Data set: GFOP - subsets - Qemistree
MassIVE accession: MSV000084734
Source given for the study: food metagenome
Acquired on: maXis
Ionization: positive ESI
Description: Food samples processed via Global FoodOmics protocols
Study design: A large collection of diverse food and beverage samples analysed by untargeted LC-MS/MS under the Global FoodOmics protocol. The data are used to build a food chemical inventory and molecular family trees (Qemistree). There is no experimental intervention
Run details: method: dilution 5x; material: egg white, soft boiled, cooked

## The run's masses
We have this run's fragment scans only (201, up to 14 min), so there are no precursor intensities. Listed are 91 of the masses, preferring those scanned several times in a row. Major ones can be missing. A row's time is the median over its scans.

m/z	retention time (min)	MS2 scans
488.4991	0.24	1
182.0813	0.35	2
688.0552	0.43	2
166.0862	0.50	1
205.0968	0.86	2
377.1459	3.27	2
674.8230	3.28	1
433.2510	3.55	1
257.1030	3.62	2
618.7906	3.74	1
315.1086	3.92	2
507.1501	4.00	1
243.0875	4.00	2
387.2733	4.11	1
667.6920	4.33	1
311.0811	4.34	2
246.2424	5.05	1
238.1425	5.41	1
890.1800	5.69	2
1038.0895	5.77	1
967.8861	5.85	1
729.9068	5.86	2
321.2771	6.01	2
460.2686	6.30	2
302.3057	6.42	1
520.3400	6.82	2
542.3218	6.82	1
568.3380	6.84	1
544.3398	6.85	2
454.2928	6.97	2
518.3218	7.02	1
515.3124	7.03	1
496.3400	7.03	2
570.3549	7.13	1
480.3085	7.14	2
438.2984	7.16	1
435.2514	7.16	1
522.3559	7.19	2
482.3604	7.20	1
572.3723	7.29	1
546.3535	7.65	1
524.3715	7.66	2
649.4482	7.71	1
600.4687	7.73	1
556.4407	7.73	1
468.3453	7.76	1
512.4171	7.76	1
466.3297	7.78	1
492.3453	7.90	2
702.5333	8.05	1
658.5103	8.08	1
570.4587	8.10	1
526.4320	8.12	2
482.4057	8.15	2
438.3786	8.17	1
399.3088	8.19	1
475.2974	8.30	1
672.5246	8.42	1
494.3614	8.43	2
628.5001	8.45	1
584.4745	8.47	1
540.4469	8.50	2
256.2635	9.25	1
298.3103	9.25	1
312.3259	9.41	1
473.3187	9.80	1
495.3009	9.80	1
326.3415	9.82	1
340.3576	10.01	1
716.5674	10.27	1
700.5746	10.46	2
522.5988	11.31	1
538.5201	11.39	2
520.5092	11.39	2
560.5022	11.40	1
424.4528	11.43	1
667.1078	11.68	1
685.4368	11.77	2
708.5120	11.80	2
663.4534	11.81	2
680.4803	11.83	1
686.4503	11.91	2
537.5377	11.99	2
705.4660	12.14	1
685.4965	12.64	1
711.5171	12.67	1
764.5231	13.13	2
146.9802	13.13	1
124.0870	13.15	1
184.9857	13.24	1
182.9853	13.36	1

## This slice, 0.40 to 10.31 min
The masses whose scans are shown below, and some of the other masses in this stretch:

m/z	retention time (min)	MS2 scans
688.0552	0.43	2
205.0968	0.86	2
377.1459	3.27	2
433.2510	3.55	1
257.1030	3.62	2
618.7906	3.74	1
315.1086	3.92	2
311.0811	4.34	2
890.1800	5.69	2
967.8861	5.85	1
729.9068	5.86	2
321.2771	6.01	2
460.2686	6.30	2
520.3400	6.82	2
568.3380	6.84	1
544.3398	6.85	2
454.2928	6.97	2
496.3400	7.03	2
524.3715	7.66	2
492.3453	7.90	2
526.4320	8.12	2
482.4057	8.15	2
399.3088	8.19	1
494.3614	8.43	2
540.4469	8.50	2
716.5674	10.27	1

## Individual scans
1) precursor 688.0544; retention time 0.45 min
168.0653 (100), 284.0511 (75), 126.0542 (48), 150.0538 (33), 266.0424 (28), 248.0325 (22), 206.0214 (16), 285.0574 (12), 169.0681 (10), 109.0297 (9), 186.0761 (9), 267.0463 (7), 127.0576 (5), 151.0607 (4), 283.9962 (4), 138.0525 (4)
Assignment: Tentatively CC(=O)NC1C(OP(=O)(O)OP(=O)(O)OCC2OC(n3ccc(=O)[nH]c3=O)C(O)C2O)OC(COP(=O)(O)O)C(O)C1O (C17H28N3O20P3, [M+H]+). Likely class: Pyrimidine nucleotides.
Fragment ions: 126.0542 C6H8NO2+; 151.0607 C5H11O5+; 168.0653 C8H10NO3+; 186.0761 C8H12NO4+; 206.0214 C6H9NO5P+; 248.0325 C8H11NO6P+; 266.0424 C8H13NO7P+; 283.9962 C10H7NO7P+
Structure candidates for C17H28N3O20P3 [M+H]+, most likely first: 54% CC(=O)NC1C(OP(=O)(O)OP(=O)(O)OCC2OC(n3ccc(=O)[nH]c3=O)C(O)C2O)OC(COP(=O)(O)O)C(O)C1O; 6% CC(=O)NC1C(OP(=O)(O)OP(=O)(O)OCC2OC(n3ccc(=O)[nH]c3=O)C(O)C2O)OC(CO)C(O)C1OP(=O)(O)O; 40% other

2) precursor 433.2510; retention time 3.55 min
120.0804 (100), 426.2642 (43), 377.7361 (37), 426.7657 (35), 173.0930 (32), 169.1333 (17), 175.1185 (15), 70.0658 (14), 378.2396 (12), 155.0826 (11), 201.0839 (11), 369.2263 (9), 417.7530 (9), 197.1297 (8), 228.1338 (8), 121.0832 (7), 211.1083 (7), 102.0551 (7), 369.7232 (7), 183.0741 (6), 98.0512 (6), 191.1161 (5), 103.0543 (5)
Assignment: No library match. No formula scored well. Small ions: 120.0804 C8H10N+, 103.0543 C8H7+, 102.0551 C4H8NO2+, 70.0658 C4H8N+. Commonly read as 120.0804 (phenylalanine immonium), though other structures fit.

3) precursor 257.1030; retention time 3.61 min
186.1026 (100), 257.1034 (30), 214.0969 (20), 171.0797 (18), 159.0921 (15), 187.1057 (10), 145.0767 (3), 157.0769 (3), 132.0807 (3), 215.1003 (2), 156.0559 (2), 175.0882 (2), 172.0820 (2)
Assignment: Likely Lumiflavin, Cc1cc2nc3c(O)nc(=O)nc-3n(C)c2cc1C (C13H12N4O2, [M+H]+).
Fragment ions: 159.0921 C10H11N2+ (loss of C3H2N2O2); 186.1026 C11H12N3+ (loss of C2HNO2); 214.0969 C12H12N3O+ (loss of HNCO); 257.1034 precursor
Structure candidates for C13H12N4O2 [M+H]+, most likely first: 80% Lumiflavin, Cc1cc2nc3c(O)nc(=O)nc-3n(C)c2cc1C; 20% other

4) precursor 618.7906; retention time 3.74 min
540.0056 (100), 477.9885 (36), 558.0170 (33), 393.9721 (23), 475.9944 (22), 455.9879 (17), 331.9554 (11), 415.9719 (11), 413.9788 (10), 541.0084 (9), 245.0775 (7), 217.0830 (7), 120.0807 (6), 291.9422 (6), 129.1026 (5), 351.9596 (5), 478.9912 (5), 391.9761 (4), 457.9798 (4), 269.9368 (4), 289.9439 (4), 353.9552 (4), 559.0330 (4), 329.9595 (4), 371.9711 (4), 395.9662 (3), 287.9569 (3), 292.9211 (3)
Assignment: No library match. No formula scored well. Small ions: 129.1026 C6H13N2O+, 120.0807 C8H10N+.

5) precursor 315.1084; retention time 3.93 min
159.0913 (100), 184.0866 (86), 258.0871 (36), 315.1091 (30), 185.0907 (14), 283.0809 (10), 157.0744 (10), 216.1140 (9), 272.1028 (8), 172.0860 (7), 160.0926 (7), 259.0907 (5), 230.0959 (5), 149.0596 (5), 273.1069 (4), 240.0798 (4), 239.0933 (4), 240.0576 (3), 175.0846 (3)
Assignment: Tentative composition C15H15N4O4+.
Fragment ions: 149.0596 C9H9O2+; 159.0913 C10H11N2+; 172.0860 C10H10N3+; 184.0866 C11H10N3+; 216.1140 C12H14N3O+ (loss of C3HNO3); 258.0871 C13H12N3O3+ (loss of C2H3NO); 272.1028 C14H14N3O3+ (loss of HNCO); 315.1091 precursor
Structure candidates for C15H14N4O4 [M+H]+, most likely first: 11% COC(=O)Cn1c2nc(=O)[nH]c(=O)c-2nc2cc(C)c(C)cc21 (in silico); 3% Cc1cc2nc3c(=O)n(CC(=O)O)c(=O)nc-3n(C)c2cc1C; 86% other

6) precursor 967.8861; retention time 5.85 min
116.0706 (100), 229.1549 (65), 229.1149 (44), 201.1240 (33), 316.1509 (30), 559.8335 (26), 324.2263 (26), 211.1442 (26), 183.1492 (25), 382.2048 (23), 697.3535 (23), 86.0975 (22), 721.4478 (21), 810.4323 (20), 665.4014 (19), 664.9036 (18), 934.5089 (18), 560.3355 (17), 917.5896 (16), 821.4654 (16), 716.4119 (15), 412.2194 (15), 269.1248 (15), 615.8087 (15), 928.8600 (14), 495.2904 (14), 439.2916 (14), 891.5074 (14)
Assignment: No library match. No formula scored well. Small ions: 116.0706 C5H10NO2+.

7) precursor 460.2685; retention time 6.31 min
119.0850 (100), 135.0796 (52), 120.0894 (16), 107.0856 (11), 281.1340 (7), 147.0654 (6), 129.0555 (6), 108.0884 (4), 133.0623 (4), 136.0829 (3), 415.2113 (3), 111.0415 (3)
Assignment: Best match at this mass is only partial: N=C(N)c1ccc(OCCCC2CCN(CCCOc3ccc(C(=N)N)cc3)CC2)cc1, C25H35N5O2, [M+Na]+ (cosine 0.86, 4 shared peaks). No formula scored well. Small ions: 147.0654 C6H11O4+, 119.0850 C9H11+, 107.0856 C8H11+.

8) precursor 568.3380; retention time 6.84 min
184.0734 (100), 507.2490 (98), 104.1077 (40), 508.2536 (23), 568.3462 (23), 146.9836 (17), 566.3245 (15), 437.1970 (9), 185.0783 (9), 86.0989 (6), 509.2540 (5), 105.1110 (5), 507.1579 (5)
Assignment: Probably LPC 22:6, C30H50NO7P, as [M+H]+.
Fragment ions: 104.1077 C5H14NO+; 146.9836 C4H4O4P+; 184.0734 C5H15NO4P+; 568.3462 precursor

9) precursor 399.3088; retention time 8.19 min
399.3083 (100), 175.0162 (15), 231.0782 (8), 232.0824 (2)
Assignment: Tentative composition C23H43O5+. May be an in-source fragment.

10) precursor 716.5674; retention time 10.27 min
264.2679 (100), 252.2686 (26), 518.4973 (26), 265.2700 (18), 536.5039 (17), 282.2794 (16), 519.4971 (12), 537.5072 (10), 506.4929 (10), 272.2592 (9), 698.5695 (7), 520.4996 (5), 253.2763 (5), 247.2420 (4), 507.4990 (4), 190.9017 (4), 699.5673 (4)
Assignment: Probably HexCer 34:1;O3, C40H77NO9, as [M+H]+.
Fragment ions: 247.2420 C18H31+; 252.2686 C17H34N+; 264.2679 C18H34N+; 272.2592 C16H34NO2+; 282.2794 C18H36NO+; 506.4929 C33H64NO2+; 536.5039 C34H66NO3+

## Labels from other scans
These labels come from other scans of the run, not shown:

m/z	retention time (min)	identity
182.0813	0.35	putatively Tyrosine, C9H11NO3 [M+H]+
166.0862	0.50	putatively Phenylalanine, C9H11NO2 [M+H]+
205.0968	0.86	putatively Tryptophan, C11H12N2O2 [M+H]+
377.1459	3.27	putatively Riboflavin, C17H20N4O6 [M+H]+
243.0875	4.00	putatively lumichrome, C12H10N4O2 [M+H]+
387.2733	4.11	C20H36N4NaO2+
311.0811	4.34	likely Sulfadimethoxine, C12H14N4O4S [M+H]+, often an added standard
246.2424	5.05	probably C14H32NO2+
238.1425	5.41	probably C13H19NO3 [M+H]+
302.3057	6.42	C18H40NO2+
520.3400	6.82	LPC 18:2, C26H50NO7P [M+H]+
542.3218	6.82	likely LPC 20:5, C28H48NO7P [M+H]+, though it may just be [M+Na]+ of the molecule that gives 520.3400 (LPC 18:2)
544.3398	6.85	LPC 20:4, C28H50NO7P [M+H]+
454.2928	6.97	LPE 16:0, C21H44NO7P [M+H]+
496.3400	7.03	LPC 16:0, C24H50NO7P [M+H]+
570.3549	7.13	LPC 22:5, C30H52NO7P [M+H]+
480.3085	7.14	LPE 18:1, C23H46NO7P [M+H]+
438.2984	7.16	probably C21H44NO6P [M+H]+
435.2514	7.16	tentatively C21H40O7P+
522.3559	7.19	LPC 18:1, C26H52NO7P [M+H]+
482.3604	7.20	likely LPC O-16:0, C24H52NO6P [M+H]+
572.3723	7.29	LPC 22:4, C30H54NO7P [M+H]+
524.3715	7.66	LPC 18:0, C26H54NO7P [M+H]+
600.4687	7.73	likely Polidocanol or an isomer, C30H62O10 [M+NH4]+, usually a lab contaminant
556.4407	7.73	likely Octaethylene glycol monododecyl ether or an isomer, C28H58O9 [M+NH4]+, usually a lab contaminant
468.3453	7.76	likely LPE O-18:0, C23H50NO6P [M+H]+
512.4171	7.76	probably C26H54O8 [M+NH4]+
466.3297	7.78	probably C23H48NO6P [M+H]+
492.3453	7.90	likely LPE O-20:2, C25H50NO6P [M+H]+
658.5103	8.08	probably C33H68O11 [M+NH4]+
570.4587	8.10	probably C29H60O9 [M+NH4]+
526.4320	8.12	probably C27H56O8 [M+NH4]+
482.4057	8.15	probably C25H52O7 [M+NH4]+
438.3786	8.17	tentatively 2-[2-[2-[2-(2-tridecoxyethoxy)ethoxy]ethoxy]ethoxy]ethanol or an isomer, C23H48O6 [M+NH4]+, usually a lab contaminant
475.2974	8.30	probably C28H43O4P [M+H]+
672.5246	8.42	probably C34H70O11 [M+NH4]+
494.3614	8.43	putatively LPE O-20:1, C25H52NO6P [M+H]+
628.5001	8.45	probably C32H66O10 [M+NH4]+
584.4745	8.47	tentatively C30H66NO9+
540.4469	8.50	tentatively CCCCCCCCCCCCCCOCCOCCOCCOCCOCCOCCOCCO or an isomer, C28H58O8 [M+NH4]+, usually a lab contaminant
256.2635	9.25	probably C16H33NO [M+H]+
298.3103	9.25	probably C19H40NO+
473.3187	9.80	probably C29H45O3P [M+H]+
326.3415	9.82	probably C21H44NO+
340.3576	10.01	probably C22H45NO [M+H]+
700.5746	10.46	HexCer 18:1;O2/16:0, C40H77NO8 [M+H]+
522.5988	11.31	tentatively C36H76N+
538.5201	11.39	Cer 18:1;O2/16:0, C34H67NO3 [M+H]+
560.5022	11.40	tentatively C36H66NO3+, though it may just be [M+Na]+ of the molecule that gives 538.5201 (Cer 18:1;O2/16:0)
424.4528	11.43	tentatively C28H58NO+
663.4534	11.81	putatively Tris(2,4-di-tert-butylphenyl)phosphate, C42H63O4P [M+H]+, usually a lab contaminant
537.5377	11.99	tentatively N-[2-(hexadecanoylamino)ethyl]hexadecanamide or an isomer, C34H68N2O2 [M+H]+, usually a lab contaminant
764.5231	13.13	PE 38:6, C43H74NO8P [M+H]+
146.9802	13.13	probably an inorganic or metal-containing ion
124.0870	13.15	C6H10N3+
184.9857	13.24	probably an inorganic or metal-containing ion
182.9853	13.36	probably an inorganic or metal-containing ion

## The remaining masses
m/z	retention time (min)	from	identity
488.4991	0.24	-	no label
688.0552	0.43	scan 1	tentatively CC(=O)NC1C(OP(=O)(O)OP(=O)(O)OCC2OC(n3ccc(=O)[nH]c3=O)C(O)C2O)OC(COP(=O)(O)O)C(O)C1O, C17H28N3O20P3 [M+H]+
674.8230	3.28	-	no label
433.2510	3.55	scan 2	no label
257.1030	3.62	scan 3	likely Lumiflavin, C13H12N4O2 [M+H]+
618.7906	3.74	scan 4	no label
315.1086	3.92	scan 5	tentatively C15H15N4O4+
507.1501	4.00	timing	probably [2M+Na]+ of the molecule that gives 243.0875 (putatively lumichrome)
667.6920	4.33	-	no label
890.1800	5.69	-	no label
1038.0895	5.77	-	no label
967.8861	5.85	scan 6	no label
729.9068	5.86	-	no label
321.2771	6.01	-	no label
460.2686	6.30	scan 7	no label
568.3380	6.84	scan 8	likely LPC 22:6, C30H50NO7P [M+H]+
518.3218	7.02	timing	probably [M+Na]+ of the molecule that gives 496.3400 (LPC 16:0)
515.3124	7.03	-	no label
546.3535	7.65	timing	probably [M+Na]+ of the molecule that gives 524.3715 (LPC 18:0)
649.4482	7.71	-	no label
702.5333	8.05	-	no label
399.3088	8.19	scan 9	tentatively C23H43O5+
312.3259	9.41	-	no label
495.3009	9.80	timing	probably [M+Na]+ of the molecule that gives 473.3187 (C29H45O3P)
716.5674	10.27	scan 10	likely HexCer 34:1;O3, C40H77NO9 [M+H]+
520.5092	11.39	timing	probably [M+H-H2O]+ of the molecule that gives 538.5201 (Cer 18:1;O2/16:0)
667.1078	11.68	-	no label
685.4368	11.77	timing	probably [M+Na]+ of the molecule that gives 663.4534 (putatively Tris(2,4-di-tert-butylphenyl)phosphate), usually a lab contaminant
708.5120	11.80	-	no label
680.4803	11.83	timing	probably [M+NH4]+ of the molecule that gives 663.4534 (putatively Tris(2,4-di-tert-butylphenyl)phosphate), usually a lab contaminant
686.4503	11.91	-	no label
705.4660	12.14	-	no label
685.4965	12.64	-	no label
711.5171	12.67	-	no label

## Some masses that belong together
- At 4.00 min, 2 masses probably come from one molecule, putatively lumichrome (C12H10N4O2): 243.0875 [M+H]+ and 507.1501 [2M+Na]+.
- At 7.03 min, 2 masses probably come from one molecule, LPC 16:0 (C24H50NO7P): 496.3400 [M+H]+ and 518.3218 [M+Na]+.
- At 7.66 min, 2 masses probably come from one molecule, LPC 18:0 (C26H54NO7P): 524.3715 [M+H]+ and 546.3535 [M+Na]+.
- At 9.80 min, 2 masses probably come from one molecule, C29H45O3P: 473.3187 [M+H]+ and 495.3009 [M+Na]+.
- At 11.39 min, 2 masses probably come from one molecule, Cer 18:1;O2/16:0 (C34H67NO3): 538.5201 [M+H]+ and 520.5092 [M+H-H2O]+.
- At 11.81 min, 3 masses probably come from one molecule, putatively Tris(2,4-di-tert-butylphenyl)phosphate (C42H63O4P), usually a lab contaminant: 663.4534 [M+H]+, 685.4368 [M+Na]+ and 680.4803 [M+NH4]+.